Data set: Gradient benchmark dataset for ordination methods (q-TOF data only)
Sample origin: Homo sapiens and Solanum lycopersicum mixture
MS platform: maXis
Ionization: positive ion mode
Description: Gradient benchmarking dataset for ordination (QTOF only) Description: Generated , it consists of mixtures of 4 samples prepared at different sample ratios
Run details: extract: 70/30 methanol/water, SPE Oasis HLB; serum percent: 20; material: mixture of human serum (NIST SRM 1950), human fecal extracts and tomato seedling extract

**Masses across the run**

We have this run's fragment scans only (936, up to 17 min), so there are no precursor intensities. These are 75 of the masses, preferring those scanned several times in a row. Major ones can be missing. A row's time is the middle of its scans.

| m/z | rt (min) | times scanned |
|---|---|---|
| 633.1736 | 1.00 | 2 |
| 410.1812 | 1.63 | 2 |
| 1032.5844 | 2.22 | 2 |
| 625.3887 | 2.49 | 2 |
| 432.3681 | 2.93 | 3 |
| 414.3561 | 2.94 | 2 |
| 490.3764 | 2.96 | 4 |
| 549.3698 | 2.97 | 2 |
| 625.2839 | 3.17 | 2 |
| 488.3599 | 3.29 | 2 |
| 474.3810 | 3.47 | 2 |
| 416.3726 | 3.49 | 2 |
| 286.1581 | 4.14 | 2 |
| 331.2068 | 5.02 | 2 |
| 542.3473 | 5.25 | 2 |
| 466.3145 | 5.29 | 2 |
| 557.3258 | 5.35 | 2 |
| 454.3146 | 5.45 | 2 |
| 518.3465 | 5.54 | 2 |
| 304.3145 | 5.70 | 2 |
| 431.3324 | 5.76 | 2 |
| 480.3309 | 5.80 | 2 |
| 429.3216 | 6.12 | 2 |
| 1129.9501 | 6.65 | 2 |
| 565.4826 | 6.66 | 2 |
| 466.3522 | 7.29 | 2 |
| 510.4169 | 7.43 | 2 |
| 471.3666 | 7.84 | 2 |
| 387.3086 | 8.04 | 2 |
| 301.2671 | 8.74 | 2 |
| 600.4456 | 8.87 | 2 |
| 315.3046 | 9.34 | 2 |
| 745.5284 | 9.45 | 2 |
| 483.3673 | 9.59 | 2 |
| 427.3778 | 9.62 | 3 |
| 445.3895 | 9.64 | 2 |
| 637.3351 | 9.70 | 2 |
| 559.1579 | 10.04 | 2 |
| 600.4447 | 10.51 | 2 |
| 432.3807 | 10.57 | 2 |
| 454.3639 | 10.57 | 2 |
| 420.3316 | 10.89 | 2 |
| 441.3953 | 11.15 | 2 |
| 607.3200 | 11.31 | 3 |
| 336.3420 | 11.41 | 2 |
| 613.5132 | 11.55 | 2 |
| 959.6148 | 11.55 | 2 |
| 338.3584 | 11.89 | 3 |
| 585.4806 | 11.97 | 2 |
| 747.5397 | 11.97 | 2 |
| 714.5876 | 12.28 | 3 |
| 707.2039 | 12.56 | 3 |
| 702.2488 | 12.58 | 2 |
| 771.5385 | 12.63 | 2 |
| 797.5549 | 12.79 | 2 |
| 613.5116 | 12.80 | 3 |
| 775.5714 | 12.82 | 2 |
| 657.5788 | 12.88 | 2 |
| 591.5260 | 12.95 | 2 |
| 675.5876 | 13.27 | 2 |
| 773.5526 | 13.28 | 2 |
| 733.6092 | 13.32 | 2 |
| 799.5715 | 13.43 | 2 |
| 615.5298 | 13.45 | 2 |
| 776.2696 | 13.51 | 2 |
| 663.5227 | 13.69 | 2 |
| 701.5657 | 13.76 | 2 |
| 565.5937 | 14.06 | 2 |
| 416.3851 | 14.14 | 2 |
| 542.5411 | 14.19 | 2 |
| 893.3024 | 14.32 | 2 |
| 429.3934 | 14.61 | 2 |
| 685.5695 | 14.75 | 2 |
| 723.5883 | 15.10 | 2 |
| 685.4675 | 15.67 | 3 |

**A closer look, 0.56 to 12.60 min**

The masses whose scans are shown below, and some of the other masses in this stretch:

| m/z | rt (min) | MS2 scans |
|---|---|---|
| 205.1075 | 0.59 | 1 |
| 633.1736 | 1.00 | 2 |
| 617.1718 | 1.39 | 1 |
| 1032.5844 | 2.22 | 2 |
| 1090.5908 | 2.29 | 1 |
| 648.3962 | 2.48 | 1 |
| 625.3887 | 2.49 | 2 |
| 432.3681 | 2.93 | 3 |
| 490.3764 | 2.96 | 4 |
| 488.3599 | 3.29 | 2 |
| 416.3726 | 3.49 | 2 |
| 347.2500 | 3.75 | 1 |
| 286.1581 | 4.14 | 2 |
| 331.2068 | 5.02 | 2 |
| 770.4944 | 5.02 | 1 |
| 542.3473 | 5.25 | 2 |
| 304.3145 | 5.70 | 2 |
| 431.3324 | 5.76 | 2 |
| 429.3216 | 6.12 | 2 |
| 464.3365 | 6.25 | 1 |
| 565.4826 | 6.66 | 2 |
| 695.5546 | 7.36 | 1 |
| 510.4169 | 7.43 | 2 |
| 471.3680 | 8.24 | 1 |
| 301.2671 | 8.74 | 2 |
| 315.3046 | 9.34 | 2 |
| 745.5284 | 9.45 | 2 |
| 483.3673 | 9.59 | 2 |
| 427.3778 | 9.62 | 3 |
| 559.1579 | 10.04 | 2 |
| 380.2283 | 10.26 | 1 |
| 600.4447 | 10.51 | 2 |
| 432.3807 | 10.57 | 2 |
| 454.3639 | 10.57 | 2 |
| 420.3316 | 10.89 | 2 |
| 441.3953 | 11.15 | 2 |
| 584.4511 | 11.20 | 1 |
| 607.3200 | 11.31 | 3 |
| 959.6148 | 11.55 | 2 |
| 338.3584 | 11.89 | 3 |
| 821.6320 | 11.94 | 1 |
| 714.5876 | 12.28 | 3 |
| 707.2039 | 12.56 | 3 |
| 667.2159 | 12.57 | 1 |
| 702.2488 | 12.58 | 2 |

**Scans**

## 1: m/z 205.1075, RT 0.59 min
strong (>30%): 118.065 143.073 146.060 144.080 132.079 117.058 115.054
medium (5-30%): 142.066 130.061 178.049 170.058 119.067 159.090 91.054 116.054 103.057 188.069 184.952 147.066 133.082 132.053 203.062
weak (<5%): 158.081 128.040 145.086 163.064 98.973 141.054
Probably not a sample metabolite as such: calcium adduct ion, CaC6H19N3O2+. (p = 0.71)

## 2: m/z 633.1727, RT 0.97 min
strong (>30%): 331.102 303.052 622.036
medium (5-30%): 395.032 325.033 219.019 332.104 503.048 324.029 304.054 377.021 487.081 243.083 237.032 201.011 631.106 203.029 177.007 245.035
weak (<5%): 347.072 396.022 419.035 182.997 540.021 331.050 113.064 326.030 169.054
Ion formula probably C28H34NaO15+. A better scan would help confirm this. (p = 0.67).
Peak formulas, by exact mass:
- m/z 487.081 C21H20NaO12+ loss of C7H14O3
- m/z 503.048 C20H16NaO14+ loss of C8H18O
Structure candidates for C28H34O15 [M+Na]+, most likely first:
- 15% Hesperidin, COc1ccc(C2CC(=O)c3c(O)cc(OC4OC(COC5OC(C)C(O)C(O)C5O)C(O)C(O)C4O)cc3O2)cc1O
- 85% something else

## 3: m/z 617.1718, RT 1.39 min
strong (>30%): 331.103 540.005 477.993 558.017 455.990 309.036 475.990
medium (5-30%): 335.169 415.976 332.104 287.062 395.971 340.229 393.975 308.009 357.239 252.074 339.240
Ion formula probably C24H34NaO17+. A better scan would help confirm this.

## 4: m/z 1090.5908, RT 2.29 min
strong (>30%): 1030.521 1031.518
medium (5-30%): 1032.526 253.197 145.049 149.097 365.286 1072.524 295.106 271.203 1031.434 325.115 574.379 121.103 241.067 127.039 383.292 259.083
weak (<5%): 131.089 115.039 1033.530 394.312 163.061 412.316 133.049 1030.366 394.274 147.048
Ion formula probably C55H89NNaO19+. (p = 0.56).
Peak formulas, by exact mass:
- m/z 115.039 C5H7O3+
- m/z 127.039 C6H7O3+
- m/z 145.049 C6H9O4+
- m/z 149.097 C10H13O+
- m/z 163.061 C6H11O5+
- m/z 253.197 C19H25+
- m/z 1031.518 C52H80NaO19+ loss of C3H9N

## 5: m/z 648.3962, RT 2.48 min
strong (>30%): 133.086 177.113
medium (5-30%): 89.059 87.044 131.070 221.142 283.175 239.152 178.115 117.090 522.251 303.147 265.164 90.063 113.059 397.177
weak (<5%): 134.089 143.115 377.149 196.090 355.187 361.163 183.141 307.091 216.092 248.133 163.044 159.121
Ion formula probably C32H58NO12+. (p = 0.52).
Peak formulas, by exact mass:
- m/z 87.044 C4H7O2+
- m/z 89.059 C4H9O2+
- m/z 113.059 C6H9O2+
- m/z 117.090 C6H13O2+
- m/z 131.070 C6H11O3+
- m/z 133.086 C6H13O3+
- m/z 177.113 C8H17O4+
- m/z 265.164 C12H25O6+
- m/z 283.175 C12H27O7+
- m/z 355.187 C22H27O4+
- m/z 522.251 C23H40NO12+ loss of C9H18

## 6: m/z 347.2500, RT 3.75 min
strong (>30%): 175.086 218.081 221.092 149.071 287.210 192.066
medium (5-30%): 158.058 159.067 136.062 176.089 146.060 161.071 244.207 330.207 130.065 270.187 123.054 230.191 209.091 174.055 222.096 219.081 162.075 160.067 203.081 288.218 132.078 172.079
Probably not a sample metabolite as such: calcium adduct ion, CaC15H37N3O3+. (p = 0.61)

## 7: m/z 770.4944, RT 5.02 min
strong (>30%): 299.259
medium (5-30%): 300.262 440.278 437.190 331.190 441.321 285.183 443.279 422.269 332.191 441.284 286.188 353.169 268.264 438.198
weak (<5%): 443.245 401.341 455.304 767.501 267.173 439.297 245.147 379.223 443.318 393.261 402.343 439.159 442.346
Ion formula probably C41H73NO10P+. (p = 0.63).
Peak formulas, by exact mass:
- m/z 268.264 C17H34NO+
- m/z 299.259 C18H35O3+
- m/z 401.341 C27H45O2+
- m/z 437.190 C19H34O9P+
- m/z 440.278 C20H43NO7P+
- m/z 441.321 C25H45O6+
- m/z 455.304 C25H43O7+

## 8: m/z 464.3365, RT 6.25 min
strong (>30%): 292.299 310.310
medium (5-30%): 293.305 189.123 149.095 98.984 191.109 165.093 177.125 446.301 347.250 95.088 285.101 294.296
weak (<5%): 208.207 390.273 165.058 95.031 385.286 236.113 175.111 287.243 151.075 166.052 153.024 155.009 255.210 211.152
Ion formula probably C27H46NO5+. The call may need more than this one scan. (p = 0.66).
Peak formulas, by exact mass:
- m/z 149.095 C10H13O+
- m/z 151.075 C9H11O2+
- m/z 175.111 C12H15O+
- m/z 191.109 C12H15O2+
- m/z 208.207 C14H26N+
- m/z 292.299 C20H38N+ loss of C7H8O5
- m/z 310.310 C20H40NO+ loss of C7H6O4

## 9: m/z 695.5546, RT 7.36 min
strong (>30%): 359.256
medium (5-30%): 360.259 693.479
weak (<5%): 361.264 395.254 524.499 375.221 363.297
Ion formula probably C45H75O5+.
Peak formulas, by exact mass:
- m/z 359.256 C23H35O3+

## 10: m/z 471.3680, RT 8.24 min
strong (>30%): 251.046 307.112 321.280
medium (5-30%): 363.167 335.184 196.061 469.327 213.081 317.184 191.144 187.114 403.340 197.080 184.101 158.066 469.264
Ion formula probably C27H51O6+.

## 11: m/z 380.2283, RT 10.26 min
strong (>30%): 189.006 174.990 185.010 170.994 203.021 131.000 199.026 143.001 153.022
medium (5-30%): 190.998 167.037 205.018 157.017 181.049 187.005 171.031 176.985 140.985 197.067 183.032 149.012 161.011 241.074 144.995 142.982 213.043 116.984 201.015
Reads as metal adduct ion. (p = 0.65)

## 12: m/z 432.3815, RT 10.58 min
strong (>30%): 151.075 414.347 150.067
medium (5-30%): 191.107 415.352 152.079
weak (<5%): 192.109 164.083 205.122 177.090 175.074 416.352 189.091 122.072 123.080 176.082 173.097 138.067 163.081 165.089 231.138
Ion formula C28H50NO2+; adduct and structure open. A better scan would help confirm this. (p = 0.91).
Peak formulas, by exact mass:
- m/z 151.075 C9H11O2+
- m/z 191.107 C12H15O2+

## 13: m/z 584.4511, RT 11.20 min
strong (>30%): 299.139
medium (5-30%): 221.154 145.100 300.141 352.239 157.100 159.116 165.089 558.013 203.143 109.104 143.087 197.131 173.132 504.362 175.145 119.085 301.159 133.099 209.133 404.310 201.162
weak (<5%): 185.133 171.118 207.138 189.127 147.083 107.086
Ion formula probably C40H58NO2+. A better scan would help confirm this. (p = 0.76).
Peak formulas, by exact mass:
- m/z 107.086 C8H11+
- m/z 119.085 C9H11+
- m/z 143.087 C11H11+
- m/z 145.100 C11H13+
- m/z 157.100 C12H13+
- m/z 159.116 C12H15+
- m/z 171.118 C13H15+
- m/z 173.132 C13H17+
- m/z 185.133 C14H17+
- m/z 189.127 C13H17O+
- m/z 197.131 C15H17+
- m/z 201.162 C15H21+
- m/z 203.143 C14H19O+
- m/z 207.138 C13H19O2+
- m/z 209.133 C16H17+
- m/z 221.154 C14H21O2+
- m/z 299.139 C22H19O+
- m/z 301.159 C22H21O+
- m/z 504.362 C37H46N+

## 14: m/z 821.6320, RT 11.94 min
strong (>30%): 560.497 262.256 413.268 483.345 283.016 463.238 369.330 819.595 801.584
A weak lead: PC 36:1;O, C44H86NO9P, [M+NH4]+. A better scan would help confirm this. (p = 0.66).
Peak formulas, by exact mass:
- m/z 262.256 C18H32N+
- m/z 483.345 C24H52O7P+

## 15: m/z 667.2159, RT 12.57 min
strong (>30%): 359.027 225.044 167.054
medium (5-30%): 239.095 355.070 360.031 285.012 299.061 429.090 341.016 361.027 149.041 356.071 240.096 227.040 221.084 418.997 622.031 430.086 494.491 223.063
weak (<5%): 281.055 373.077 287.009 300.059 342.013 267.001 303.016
Reads as siloxane background ion. (p = 0.95)

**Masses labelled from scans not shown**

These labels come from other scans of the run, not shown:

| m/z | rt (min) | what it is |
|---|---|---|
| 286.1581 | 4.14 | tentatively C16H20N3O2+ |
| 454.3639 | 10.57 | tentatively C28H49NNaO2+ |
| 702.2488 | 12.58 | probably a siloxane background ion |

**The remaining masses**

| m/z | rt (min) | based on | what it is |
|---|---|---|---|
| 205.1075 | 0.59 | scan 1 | probably a calcium adduct ion |
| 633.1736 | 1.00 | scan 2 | tentatively C28H34NaO15+ |
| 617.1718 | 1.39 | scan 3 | tentatively C24H34NaO17+ |
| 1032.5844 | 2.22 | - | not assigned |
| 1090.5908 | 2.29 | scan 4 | tentatively C55H89NNaO19+ |
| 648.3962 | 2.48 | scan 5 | tentatively C32H58NO12+, in a PEG-type series, so probably a contaminant |
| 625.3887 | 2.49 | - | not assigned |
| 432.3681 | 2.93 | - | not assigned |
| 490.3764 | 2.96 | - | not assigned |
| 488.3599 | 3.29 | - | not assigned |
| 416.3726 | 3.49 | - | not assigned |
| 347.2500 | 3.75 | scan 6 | probably a calcium adduct ion |
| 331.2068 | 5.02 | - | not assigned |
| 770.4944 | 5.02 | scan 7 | tentatively C41H73NO10P+ |
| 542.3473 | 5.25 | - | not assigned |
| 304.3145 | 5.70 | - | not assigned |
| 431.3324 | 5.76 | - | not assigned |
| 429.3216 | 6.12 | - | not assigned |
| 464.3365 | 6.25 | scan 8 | tentatively C27H46NO5+ |
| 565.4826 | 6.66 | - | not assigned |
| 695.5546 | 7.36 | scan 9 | tentatively C45H75O5+ |
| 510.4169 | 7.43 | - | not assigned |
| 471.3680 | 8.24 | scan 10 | tentatively C27H51O6+ |
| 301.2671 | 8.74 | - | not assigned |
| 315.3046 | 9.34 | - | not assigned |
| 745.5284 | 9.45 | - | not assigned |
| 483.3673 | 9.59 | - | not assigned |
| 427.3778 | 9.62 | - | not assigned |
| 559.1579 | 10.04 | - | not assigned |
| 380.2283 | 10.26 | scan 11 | probably a metal adduct ion |
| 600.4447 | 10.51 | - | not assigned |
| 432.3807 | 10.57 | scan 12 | probably C28H50NO2+ |
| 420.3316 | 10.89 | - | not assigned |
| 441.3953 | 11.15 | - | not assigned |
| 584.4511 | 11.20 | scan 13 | tentatively C40H58NO2+ |
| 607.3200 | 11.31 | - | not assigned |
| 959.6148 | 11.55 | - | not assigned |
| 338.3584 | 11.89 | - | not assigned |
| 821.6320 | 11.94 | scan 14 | tentatively PC 36:1;O, C44H86NO9P [M+NH4]+ |
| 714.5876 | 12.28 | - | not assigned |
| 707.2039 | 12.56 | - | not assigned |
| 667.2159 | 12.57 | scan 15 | probably a siloxane background ion |